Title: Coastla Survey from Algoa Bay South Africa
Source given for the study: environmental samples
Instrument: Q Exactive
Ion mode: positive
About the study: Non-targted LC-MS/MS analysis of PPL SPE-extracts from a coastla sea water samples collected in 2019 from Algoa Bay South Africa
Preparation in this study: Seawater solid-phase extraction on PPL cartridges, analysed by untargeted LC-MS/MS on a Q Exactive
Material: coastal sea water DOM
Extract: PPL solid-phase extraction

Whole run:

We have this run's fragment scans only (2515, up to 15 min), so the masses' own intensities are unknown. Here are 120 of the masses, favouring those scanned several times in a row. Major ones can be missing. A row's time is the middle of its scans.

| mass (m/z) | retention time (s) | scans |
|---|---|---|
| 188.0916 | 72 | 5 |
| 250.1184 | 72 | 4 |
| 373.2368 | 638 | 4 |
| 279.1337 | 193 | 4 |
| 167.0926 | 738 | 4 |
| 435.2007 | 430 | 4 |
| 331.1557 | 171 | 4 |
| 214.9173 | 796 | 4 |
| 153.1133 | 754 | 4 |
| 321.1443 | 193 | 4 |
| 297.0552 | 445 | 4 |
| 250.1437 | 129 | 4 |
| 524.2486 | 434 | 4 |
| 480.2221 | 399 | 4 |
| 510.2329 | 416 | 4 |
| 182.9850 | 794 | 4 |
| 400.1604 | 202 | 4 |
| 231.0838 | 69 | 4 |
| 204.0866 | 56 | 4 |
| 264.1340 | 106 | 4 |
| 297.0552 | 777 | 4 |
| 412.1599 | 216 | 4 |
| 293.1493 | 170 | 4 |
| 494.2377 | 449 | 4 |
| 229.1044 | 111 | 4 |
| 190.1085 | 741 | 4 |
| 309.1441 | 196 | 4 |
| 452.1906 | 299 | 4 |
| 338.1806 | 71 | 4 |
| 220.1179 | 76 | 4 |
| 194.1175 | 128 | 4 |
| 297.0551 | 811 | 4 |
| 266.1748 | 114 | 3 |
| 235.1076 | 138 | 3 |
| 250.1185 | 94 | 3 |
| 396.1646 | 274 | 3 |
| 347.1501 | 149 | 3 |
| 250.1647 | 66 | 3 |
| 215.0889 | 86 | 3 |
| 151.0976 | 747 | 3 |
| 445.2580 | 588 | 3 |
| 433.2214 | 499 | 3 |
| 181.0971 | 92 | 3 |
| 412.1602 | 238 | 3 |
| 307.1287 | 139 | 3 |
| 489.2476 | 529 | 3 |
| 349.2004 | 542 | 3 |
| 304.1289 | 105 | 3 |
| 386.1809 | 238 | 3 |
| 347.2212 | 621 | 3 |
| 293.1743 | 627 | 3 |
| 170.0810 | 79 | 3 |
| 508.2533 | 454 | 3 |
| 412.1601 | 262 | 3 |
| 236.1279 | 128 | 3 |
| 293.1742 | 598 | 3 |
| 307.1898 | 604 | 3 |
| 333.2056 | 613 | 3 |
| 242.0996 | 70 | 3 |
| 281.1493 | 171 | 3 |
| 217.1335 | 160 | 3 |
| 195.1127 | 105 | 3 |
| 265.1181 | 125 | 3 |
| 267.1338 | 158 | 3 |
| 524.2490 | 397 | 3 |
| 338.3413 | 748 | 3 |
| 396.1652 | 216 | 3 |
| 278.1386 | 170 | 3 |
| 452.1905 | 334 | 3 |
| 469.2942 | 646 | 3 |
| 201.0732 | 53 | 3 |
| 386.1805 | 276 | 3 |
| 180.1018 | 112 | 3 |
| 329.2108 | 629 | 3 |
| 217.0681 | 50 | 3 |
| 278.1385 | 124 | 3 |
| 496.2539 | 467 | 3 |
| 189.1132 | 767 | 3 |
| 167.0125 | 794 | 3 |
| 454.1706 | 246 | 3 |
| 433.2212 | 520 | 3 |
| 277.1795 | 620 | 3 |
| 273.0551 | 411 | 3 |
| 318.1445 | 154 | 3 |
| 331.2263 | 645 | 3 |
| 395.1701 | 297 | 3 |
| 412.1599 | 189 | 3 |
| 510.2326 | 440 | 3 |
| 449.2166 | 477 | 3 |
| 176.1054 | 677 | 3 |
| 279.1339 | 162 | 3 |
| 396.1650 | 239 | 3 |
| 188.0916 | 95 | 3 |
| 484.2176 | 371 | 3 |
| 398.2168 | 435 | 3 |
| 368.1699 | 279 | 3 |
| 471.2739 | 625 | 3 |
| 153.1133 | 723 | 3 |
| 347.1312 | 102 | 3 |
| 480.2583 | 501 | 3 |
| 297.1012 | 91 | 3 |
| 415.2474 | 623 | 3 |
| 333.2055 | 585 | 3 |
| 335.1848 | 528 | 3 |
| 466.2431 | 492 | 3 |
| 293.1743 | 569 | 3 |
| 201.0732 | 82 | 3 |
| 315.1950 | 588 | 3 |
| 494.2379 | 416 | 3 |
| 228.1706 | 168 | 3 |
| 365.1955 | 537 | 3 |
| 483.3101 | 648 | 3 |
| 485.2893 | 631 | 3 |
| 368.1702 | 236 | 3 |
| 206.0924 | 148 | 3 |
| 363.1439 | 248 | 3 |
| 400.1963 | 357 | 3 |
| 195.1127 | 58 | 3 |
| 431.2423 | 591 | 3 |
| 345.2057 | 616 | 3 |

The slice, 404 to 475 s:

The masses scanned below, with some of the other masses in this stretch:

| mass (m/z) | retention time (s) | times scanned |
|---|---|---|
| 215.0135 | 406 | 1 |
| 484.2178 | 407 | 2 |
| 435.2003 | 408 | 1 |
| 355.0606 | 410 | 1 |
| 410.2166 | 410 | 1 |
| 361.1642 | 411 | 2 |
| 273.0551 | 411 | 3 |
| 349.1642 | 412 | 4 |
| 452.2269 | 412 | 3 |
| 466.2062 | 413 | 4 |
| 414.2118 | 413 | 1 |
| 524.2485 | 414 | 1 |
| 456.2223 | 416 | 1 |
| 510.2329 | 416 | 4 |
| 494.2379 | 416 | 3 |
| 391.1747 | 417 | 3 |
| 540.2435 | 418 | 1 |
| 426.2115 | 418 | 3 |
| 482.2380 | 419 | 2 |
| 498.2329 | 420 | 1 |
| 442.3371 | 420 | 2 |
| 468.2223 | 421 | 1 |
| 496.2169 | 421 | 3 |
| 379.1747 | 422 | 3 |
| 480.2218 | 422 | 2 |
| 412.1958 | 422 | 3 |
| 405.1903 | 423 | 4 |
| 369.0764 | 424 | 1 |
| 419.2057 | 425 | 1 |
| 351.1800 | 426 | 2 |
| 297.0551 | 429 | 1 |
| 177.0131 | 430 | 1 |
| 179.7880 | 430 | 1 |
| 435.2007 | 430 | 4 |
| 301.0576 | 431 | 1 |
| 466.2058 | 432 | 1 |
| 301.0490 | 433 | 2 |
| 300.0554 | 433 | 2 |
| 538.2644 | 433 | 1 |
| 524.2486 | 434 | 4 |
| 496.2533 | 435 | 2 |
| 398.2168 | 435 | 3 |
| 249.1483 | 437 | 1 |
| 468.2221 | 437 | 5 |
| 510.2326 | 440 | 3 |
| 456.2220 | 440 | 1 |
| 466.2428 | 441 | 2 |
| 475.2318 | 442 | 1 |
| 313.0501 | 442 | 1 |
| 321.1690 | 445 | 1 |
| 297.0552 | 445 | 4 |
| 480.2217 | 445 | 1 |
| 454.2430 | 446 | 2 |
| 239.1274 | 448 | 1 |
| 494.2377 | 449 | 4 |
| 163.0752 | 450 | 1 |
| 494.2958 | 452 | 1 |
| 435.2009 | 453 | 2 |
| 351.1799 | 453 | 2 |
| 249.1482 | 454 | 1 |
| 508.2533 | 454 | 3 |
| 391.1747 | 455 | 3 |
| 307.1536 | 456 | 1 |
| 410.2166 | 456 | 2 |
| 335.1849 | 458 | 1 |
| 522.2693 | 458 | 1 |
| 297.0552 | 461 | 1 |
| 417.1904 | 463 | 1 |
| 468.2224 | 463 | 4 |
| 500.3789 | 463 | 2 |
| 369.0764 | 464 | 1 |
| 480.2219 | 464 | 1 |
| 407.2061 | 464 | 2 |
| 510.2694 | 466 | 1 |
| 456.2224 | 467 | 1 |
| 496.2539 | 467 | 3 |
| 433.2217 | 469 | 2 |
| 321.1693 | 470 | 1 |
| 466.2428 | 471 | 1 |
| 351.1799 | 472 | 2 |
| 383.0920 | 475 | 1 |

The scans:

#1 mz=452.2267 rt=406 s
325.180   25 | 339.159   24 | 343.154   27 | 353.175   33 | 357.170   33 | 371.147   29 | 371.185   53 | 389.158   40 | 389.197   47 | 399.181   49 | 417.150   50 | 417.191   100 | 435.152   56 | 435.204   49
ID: Likely formula C23H30O8 ([M+NH4]+, ion C23H34NO8+).
Annotated peaks:
m/z 417.191 C23H29O7+ loss of H2O + NH3
m/z 399.181 C23H27O6+ loss of 2 H2O + NH3
m/z 389.197 C22H29O6+ loss of CH5NO2
m/z 371.185 C22H27O5+
m/z 357.170 C21H25O5+
m/z 353.175 C22H25O4+
m/z 343.154 C20H23O5+
m/z 339.159 C21H23O4+
m/z 325.180 C21H25O3+

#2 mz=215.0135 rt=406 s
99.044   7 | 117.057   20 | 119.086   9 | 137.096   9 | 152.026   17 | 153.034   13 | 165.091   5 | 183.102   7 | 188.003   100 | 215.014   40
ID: Likely formula C9H8Cl2N2 ([M+H]+, ion C9H9Cl2N2+). Likely class: Benzene and substituted derivatives.
Annotated peaks:
m/z 215.014 C9H9Cl2N2+ (precursor)
m/z 188.003 C8H8Cl2N+ loss of HCN
m/z 153.034 C8H8ClN+•
m/z 152.026 C8H7ClN+ loss of CH2ClN
m/z 117.057 C8H7N+•

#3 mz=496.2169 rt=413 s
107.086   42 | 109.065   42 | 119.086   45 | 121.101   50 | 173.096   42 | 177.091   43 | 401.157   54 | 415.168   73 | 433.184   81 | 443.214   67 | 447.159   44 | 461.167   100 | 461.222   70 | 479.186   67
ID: Likely formula C24H30O10 ([M+NH4]+, ion C24H34NO10+).
Annotated peaks:
m/z 177.091 C11H13O2+
m/z 119.086 C9H11+
m/z 109.065 C7H9O+
m/z 107.086 C8H11+

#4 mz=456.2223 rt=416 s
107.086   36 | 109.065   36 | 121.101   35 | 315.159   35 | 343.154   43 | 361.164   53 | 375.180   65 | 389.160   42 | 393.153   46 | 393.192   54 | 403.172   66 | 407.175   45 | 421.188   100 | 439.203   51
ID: Likely formula C22H30O9 ([M+NH4]+, ion C22H34NO9+).
Annotated peaks:
m/z 421.188 C22H29O8+ loss of H2O + NH3
m/z 393.192 C21H29O7+ loss of CH5NO2
m/z 389.160 C21H25O7+
m/z 375.180 C21H27O6+
m/z 361.164 C20H25O6+
m/z 343.154 C20H23O5+
m/z 315.159 C19H23O4+
m/z 109.065 C7H9O+
m/z 107.086 C8H11+

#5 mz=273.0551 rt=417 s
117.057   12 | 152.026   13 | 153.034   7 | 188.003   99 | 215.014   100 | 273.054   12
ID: Best ion formula, uncertain: C12H15Cl2N2O+.
Annotated peaks:
m/z 273.054 C12H15Cl2N2O+ (precursor)
m/z 215.014 C9H9Cl2N2+ loss of C3H6O
m/z 188.003 C8H8Cl2N+ loss of C4H7NO
m/z 152.026 C8H7ClN+
m/z 117.057 C8H7N+•

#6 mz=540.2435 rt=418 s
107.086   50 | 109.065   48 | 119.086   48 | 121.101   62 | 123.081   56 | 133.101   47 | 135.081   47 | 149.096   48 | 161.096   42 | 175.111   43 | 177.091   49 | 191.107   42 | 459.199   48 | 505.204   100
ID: Best ion formula, uncertain: C26H38NO11+.
Annotated peaks:
m/z 191.107 C12H15O2+
m/z 177.091 C11H13O2+
m/z 175.111 C12H15O+
m/z 119.086 C9H11+
m/z 109.065 C7H9O+
m/z 107.086 C8H11+

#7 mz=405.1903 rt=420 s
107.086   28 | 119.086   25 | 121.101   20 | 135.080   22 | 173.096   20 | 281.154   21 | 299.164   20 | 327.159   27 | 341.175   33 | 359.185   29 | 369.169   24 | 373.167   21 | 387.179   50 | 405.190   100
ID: Likely formula C22H28O7 ([M+H]+, ion C22H29O7+).
Annotated peaks:
m/z 405.190 C22H29O7+ (precursor)
m/z 359.185 C21H27O5+ loss of CH2O2
m/z 341.175 C21H25O4+ loss of CH2O2 + H2O
m/z 327.159 C20H23O4+ loss of C2H6O3
m/z 299.164 C19H23O3+
m/z 281.154 C19H21O2+
m/z 119.086 C9H11+
m/z 107.086 C8H11+

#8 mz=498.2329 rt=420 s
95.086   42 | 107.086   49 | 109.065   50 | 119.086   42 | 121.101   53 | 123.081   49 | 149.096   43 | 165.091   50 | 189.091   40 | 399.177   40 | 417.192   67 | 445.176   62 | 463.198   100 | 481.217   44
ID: The ion is C24H36NO10+.
Annotated peaks:
m/z 463.198 C24H31O9+ loss of H2O + NH3
m/z 417.192 C23H29O7+
m/z 189.091 C12H13O2+
m/z 165.091 C10H13O2+
m/z 119.086 C9H11+
m/z 109.065 C7H9O+
m/z 107.086 C8H11+
m/z 95.086 C7H11+

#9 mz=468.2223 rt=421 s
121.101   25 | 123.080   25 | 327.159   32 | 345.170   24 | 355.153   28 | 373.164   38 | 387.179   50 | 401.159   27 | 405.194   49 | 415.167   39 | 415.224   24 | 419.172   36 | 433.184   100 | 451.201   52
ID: Likely formula C23H30O9 ([M+NH4]+, ion C23H34NO9+).
Annotated peaks:
m/z 419.172 C22H27O8+
m/z 373.164 C21H25O6+
m/z 345.170 C20H25O5+
m/z 327.159 C20H23O4+

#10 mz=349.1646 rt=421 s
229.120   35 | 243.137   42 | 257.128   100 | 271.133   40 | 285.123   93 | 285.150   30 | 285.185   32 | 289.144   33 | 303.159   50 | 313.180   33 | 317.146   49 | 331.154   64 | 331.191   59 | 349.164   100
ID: Likely formula C19H24O6 ([M+H]+, ion C19H25O6+).
Annotated peaks:
m/z 349.164 C19H25O6+ (precursor)
m/z 331.154 C19H23O5+ loss of H2O
m/z 303.159 C18H23O4+ loss of CH2O2
m/z 289.144 C17H21O4+ loss of C2H4O2
m/z 285.150 C18H21O3+ loss of CH2O2 + H2O
m/z 271.133 C17H19O3+ loss of C2H6O3

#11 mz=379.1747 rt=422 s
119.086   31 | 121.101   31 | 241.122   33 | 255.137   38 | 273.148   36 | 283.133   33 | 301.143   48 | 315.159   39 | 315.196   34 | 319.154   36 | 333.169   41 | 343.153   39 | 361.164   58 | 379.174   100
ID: Likely formula C20H26O7 ([M+H]+, ion C20H27O7+).
Annotated peaks:
m/z 379.174 C20H27O7+ (precursor)
m/z 333.169 C19H25O5+ loss of CH2O2
m/z 319.154 C18H23O5+ loss of C2H4O2
m/z 315.159 C19H23O4+ loss of CH2O2 + H2O
m/z 301.143 C18H21O4+ loss of C2H6O3
m/z 283.133 C18H19O3+
m/z 273.148 C17H21O3+
m/z 241.122 C16H17O2+
m/z 119.086 C9H11+

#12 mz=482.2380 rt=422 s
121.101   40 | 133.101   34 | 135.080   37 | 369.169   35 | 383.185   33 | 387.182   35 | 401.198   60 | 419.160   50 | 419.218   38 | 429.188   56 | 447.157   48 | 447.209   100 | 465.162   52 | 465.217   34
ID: Likely formula C24H32O9 ([M+NH4]+, ion C24H36NO9+). This scan alone may not settle the call.
Annotated peaks:
m/z 401.198 C23H29O6+
m/z 387.182 C22H27O6+
m/z 383.185 C23H27O5+
m/z 369.169 C22H25O5+

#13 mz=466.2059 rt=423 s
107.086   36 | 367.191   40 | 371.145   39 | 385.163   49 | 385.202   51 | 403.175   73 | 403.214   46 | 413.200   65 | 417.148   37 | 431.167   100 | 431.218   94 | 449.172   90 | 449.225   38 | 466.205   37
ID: Best ion formula, uncertain: C23H32NO9+.
Annotated peaks:
m/z 466.205 C23H32NO9+ (precursor)
m/z 403.175 C22H27O7+ loss of CH5NO2
m/z 107.086 C8H11+

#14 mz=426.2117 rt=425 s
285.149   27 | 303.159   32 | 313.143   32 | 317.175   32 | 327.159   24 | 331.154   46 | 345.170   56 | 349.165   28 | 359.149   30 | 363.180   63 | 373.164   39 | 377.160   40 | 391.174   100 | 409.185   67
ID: Likely formula C21H28O8 ([M+NH4]+, ion C21H32NO8+).
Annotated peaks:
m/z 409.185 C21H29O8+ loss of NH3
m/z 377.160 C20H25O7+
m/z 363.180 C20H27O6+ loss of CH5NO2
m/z 359.149 C20H23O6+
m/z 349.165 C19H25O6+ loss of C2H7NO2
m/z 345.170 C20H25O5+
m/z 331.154 C19H23O5+
m/z 327.159 C20H23O4+
m/z 317.175 C19H25O4+
m/z 313.143 C19H21O4+
m/z 303.159 C18H23O4+
m/z 285.149 C18H21O3+

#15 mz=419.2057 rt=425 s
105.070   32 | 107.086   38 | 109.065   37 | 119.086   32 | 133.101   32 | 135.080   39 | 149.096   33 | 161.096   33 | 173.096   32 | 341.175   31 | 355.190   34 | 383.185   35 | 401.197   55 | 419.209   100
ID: The ion is C23H31O7+.
Annotated peaks:
m/z 419.209 C23H31O7+ (precursor)
m/z 401.197 C23H29O6+ loss of H2O
m/z 355.190 C22H27O4+ loss of CH2O2 + H2O
m/z 341.175 C21H25O4+ loss of C2H6O3
m/z 119.086 C9H11+
m/z 109.065 C7H9O+
m/z 107.086 C8H11+
m/z 105.070 C8H9+

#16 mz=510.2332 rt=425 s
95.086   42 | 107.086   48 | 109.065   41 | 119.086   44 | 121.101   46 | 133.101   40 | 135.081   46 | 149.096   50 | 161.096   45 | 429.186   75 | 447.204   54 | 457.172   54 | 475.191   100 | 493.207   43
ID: Likely formula C25H32O10 ([M+NH4]+, ion C25H36NO10+).
Annotated peaks:
m/z 493.207 C25H33O10+ loss of NH3
m/z 447.204 C24H31O8+ loss of CH5NO2
m/z 119.086 C9H11+
m/z 109.065 C7H9O+
m/z 107.086 C8H11+
m/z 95.086 C7H11+

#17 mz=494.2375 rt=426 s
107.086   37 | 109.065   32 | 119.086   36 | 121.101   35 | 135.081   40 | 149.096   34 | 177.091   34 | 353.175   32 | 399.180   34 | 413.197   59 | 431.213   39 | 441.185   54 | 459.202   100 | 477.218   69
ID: Likely formula C25H32O9 ([M+NH4]+, ion C25H36NO9+).
Annotated peaks:
m/z 459.202 C25H31O8+ loss of H2O + NH3
m/z 413.197 C24H29O6+
m/z 399.180 C23H27O6+
m/z 353.175 C22H25O4+
m/z 177.091 C11H13O2+
m/z 119.086 C9H11+
m/z 109.065 C7H9O+
m/z 107.086 C8H11+

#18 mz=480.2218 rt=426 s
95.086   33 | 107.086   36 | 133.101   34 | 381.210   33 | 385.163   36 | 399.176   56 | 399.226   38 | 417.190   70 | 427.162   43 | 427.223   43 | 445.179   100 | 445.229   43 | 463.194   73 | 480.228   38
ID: The ion is C24H34NO9+.
Annotated peaks:
m/z 480.228 C24H34NO9+ (precursor)
m/z 427.223 C21H33NO8+•
m/z 107.086 C8H11+
m/z 95.086 C7H11+

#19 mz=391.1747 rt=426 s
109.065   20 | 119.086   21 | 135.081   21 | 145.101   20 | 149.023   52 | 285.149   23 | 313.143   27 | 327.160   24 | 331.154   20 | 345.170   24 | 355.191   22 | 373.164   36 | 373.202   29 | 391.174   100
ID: Likely formula C21H26O7 ([M+H]+, ion C21H27O7+).
Annotated peaks:
m/z 391.174 C21H27O7+ (precursor)
m/z 373.164 C21H25O6+ loss of H2O
m/z 345.170 C20H25O5+ loss of CH2O2
m/z 331.154 C19H23O5+ loss of C2H4O2
m/z 327.160 C20H23O4+ loss of CH2O2 + H2O
m/z 313.143 C19H21O4+ loss of C2H6O3
m/z 285.149 C18H21O3+
m/z 149.023 C8H5O3+
m/z 119.086 C9H11+
m/z 109.065 C7H9O+

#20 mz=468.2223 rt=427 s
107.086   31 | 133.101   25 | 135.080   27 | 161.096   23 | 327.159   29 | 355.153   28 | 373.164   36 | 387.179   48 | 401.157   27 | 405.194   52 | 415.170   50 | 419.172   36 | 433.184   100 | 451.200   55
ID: Likely formula C23H30O9 ([M+NH4]+, ion C23H34NO9+).
Annotated peaks:
m/z 419.172 C22H27O8+
m/z 373.164 C21H25O6+
m/z 327.159 C20H23O4+
m/z 107.086 C8H11+

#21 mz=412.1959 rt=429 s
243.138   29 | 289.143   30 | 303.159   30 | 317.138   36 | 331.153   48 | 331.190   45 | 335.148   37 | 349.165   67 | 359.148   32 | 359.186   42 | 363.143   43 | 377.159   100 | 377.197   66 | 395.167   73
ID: Likely formula C20H26O8 ([M+NH4]+, ion C20H30NO8+).
Annotated peaks:
m/z 363.143 C19H23O7+
m/z 349.165 C19H25O6+ loss of CH5NO2
m/z 335.148 C18H23O6+ loss of C2H7NO2
m/z 317.138 C18H21O5+
m/z 303.159 C18H23O4+
m/z 289.143 C17H21O4+
m/z 243.138 C16H19O2+

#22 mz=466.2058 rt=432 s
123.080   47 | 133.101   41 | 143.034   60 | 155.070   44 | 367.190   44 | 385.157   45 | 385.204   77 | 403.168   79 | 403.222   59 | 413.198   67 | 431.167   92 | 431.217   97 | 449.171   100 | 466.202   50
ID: Likely formula C23H28O9 ([M+NH4]+, ion C23H32NO9+).
Annotated peaks:
m/z 155.070 C8H11O3+
m/z 143.034 C6H7O4+

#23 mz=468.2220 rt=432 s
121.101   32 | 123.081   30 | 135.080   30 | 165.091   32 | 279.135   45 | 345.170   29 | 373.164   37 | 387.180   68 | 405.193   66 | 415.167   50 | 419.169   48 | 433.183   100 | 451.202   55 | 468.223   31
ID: Likely formula C23H30O9 ([M+NH4]+, ion C23H34NO9+).
Annotated peaks:
m/z 468.223 C23H34NO9+ (precursor)
m/z 405.193 C22H29O7+ loss of CH5NO2
m/z 387.180 C22H27O6+
m/z 345.170 C20H25O5+
m/z 165.091 C10H13O2+

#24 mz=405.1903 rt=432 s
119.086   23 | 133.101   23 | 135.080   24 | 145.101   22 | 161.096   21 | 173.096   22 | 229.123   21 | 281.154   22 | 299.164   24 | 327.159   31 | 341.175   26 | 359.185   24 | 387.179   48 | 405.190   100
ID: Likely formula C22H28O7 ([M+H]+, ion C22H29O7+).
Annotated peaks:
m/z 405.190 C22H29O7+ (precursor)
m/z 359.185 C21H27O5+ loss of CH2O2
m/z 341.175 C21H25O4+ loss of CH2O2 + H2O
m/z 327.159 C20H23O4+ loss of C2H6O3
m/z 299.164 C19H23O3+
m/z 281.154 C19H21O2+
m/z 229.123 C15H17O2+
m/z 119.086 C9H11+

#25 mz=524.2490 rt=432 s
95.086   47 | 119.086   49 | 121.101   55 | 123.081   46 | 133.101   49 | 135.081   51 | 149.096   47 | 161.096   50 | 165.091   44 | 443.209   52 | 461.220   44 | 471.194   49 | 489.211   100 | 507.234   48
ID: Likely formula C26H34O10 ([M+NH4]+, ion C26H38NO10+).
Annotated peaks:
m/z 443.209 C25H31O7+
m/z 165.091 C10H13O2+
m/z 119.086 C9H11+
m/z 95.086 C7H11+

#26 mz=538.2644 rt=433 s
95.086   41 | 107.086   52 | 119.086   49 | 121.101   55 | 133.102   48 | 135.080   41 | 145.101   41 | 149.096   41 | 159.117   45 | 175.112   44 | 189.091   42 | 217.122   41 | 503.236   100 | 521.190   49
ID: The ion is C27H40NO10+.
Annotated peaks:
m/z 189.091 C12H13O2+
m/z 175.112 C12H15O+
m/z 119.086 C9H11+
m/z 107.086 C8H11+
m/z 95.086 C7H11+

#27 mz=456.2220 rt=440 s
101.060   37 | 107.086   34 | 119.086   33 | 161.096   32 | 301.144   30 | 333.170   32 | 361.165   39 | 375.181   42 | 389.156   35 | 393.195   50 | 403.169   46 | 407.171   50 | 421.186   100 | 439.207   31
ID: Likely formula C22H30O9 ([M+NH4]+, ion C22H34NO9+).
Annotated peaks:
m/z 421.186 C22H29O8+ loss of H2O + NH3
m/z 407.171 C21H27O8+
m/z 375.181 C21H27O6+
m/z 361.165 C20H25O6+
m/z 333.170 C19H25O5+
m/z 119.086 C9H11+
m/z 107.086 C8H11+
m/z 101.060 C5H9O2+

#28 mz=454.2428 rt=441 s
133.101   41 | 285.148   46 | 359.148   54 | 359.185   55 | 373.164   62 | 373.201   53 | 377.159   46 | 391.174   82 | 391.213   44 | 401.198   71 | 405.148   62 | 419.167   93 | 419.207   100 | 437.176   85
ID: Likely formula C23H32O8 ([M+NH4]+, ion C23H36NO8+).
Annotated peaks:
m/z 419.207 C23H31O7+ loss of H2O + NH3
m/z 401.198 C23H29O6+ loss of 2 H2O + NH3
m/z 391.213 C22H31O6+ loss of CH5NO2
m/z 377.159 C20H25O7+
m/z 373.201 C22H29O5+
m/z 359.185 C21H27O5+

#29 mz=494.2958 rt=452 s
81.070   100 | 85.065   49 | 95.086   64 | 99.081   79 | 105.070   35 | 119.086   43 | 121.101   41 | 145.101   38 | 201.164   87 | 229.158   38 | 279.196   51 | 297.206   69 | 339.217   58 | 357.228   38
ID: Likely formula C23H40O10 ([M+NH4]+, ion C23H44NO10+).
Annotated peaks:
m/z 357.228 C19H33O6+
m/z 297.206 C17H29O4+
m/z 201.164 C15H21+
m/z 119.086 C9H11+
m/z 105.070 C8H9+
m/z 99.081 C6H11O+
m/z 95.086 C7H11+
m/z 85.065 C5H9O+
m/z 81.070 C6H9+

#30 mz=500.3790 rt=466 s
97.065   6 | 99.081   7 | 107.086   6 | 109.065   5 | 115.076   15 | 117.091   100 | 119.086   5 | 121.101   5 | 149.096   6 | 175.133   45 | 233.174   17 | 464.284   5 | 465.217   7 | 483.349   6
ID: Likely PPG (8), CC(O)COC(C)COC(C)COC(C)COC(C)COC(C)COC(C)COC(C)CO (C24H50O9, [M+NH4]+). Likely class: Organooxygen compounds.
Annotated peaks:
m/z 233.174 C12H25O4+
m/z 175.133 C9H19O3+
m/z 119.086 C9H11+
m/z 117.091 C6H13O2+
m/z 115.076 C6H11O2+
m/z 109.065 C7H9O+
m/z 107.086 C8H11+
m/z 99.081 C6H11O+
m/z 97.065 C6H9O+
Candidates for C24H50O9 [M+NH4]+, with the chance of each:
PPG (8), CC(O)COC(C)COC(C)COC(C)COC(C)COC(C)COC(C)COC(C)CO: 0.72
OCCCOCCCOCCCOCCCOCCCOCCCOCCCOCCCO: 0.05
CC(O)COC(C)COC(C)COC(C)COCC(C)OCC(C)OCC(C)OCC(C)O: 0.04
not listed: 0.19

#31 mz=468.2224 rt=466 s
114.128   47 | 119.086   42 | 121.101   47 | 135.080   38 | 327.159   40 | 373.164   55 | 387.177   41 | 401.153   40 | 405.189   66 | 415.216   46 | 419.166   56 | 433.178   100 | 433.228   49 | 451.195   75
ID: The ion is C23H34NO9+.
Annotated peaks:
m/z 373.164 C21H25O6+
m/z 327.159 C20H23O4+
m/z 119.086 C9H11+

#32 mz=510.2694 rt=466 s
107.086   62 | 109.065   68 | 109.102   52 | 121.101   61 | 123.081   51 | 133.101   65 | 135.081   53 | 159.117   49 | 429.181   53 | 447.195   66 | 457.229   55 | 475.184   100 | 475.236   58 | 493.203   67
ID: Best ion formula, uncertain: C26H40NO9+. This spectrum alone may not be enough to confirm it.
Annotated peaks:
m/z 109.102 C8H13+
m/z 109.065 C7H9O+
m/z 107.086 C8H11+

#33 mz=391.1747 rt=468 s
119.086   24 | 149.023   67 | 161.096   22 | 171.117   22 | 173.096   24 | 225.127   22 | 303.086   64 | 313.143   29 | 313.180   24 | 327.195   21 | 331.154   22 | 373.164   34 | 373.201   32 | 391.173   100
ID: By mass alone: 171.117 C13H15+, 119.086 C9H11+.

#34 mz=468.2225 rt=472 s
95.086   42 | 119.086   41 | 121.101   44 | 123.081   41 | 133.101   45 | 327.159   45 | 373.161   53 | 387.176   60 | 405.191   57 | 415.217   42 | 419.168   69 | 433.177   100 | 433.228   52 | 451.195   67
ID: The ion is C23H34NO9+.
Annotated peaks:
m/z 405.191 C22H29O7+ loss of CH5NO2
m/z 327.159 C20H23O4+
m/z 119.086 C9H11+
m/z 95.086 C7H11+

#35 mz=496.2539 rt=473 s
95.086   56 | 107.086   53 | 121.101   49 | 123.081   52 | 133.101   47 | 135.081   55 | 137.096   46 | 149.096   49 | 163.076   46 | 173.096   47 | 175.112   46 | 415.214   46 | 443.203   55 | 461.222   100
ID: The ion is C25H38NO9+.
Annotated peaks:
m/z 415.214 C24H31O6+
m/z 175.112 C12H15O+
m/z 163.076 C10H11O2+
m/z 137.096 C9H13O+
m/z 107.086 C8H11+
m/z 95.086 C7H11+

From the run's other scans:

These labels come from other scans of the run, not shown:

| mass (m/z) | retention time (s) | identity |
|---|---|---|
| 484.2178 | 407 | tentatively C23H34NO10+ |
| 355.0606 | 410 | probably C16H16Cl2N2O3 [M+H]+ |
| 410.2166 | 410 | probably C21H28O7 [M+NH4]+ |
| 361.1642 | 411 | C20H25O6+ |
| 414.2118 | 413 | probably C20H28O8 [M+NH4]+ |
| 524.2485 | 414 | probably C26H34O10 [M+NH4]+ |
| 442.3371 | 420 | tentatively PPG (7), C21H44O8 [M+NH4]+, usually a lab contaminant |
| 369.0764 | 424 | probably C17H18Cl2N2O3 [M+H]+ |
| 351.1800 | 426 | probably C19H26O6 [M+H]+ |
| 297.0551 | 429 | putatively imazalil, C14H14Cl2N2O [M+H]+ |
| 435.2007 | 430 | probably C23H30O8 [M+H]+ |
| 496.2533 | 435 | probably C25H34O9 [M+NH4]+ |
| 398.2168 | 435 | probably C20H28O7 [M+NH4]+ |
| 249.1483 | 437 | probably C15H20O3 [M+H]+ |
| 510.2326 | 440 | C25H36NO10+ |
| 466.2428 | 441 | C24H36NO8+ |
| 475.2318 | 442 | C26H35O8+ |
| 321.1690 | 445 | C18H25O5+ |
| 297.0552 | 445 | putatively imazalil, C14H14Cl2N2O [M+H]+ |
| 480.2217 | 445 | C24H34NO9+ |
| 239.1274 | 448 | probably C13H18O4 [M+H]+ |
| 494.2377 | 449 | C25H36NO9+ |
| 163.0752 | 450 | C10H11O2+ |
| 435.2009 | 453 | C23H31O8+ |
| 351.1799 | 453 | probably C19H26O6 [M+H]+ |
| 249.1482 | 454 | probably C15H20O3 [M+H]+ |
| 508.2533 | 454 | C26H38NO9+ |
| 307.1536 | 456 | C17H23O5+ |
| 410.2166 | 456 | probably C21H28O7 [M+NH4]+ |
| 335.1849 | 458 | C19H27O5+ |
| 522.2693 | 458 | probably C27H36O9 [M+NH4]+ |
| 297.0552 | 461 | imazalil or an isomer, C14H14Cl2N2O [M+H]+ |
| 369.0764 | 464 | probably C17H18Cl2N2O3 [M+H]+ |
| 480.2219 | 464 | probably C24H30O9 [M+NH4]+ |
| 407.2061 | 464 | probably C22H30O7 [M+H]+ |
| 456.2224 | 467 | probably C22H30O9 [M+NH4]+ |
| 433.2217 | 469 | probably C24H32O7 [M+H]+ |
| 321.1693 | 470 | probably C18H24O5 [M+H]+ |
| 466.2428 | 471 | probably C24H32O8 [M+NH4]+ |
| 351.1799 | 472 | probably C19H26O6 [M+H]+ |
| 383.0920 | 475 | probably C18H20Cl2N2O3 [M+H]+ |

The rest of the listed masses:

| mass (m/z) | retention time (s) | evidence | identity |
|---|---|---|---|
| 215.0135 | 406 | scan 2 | probably C9H8Cl2N2 [M+H]+ |
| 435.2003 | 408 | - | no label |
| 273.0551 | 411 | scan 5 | tentatively C12H15Cl2N2O+ |
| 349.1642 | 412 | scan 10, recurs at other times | probably C19H24O6 [M+H]+ (perhaps background, or a peak's tail) |
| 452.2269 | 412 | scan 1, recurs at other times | probably C23H30O8 [M+NH4]+ (perhaps background, or a peak's tail) |
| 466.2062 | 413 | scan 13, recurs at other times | tentatively C23H32NO9+ (perhaps background, or a peak's tail) |
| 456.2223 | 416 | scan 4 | probably C22H30O9 [M+NH4]+ |
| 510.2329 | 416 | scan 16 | probably C25H32O10 [M+NH4]+ |
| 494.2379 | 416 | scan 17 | probably C25H32O9 [M+NH4]+ |
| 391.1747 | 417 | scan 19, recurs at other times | probably C21H26O7 [M+H]+ (perhaps background, or a peak's tail) |
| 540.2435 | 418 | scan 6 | tentatively C26H38NO11+ |
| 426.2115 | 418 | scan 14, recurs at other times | probably C21H28O8 [M+NH4]+ (perhaps background, or a peak's tail) |
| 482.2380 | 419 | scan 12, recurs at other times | probably C24H32O9 [M+NH4]+ (perhaps background, or a peak's tail) |
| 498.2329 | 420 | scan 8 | C24H36NO10+ |
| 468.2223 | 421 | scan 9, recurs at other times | probably C23H30O9 [M+NH4]+ (perhaps background, or a peak's tail) |
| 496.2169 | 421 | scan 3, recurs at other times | probably C24H30O10 [M+NH4]+ (perhaps background, or a peak's tail) |
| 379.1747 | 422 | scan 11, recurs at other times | probably C20H26O7 [M+H]+ (perhaps background, or a peak's tail) |
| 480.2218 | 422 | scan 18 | C24H34NO9+ |
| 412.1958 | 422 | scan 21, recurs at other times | probably C20H26O8 [M+NH4]+ (perhaps background, or a peak's tail) |
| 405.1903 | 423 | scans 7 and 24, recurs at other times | probably C22H28O7 [M+H]+ (perhaps background, or a peak's tail) |
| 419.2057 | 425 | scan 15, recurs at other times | C23H31O7+ (perhaps background, or a peak's tail) |
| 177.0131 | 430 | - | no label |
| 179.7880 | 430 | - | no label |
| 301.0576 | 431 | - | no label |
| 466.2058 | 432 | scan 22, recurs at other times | probably C23H28O9 [M+NH4]+ (perhaps background, or a peak's tail) |
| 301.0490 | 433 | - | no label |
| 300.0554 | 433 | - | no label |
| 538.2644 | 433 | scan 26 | C27H40NO10+ |
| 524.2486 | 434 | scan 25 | probably C26H34O10 [M+NH4]+ |
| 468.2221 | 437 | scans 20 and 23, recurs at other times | probably C23H30O9 [M+NH4]+ (perhaps background, or a peak's tail) |
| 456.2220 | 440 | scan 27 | probably C22H30O9 [M+NH4]+ |
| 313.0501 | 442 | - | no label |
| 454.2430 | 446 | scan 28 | probably C23H32O8 [M+NH4]+ |
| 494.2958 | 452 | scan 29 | probably C23H40O10 [M+NH4]+ |
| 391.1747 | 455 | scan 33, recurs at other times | no label (perhaps background, or a peak's tail) |
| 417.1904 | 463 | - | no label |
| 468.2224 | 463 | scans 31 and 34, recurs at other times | C23H34NO9+ (perhaps background, or a peak's tail) |
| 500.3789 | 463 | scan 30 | likely PPG (8), C24H50O9 [M+NH4]+, usually a lab contaminant |
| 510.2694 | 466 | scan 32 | tentatively C26H40NO9+ |
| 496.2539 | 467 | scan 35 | C25H38NO9+ |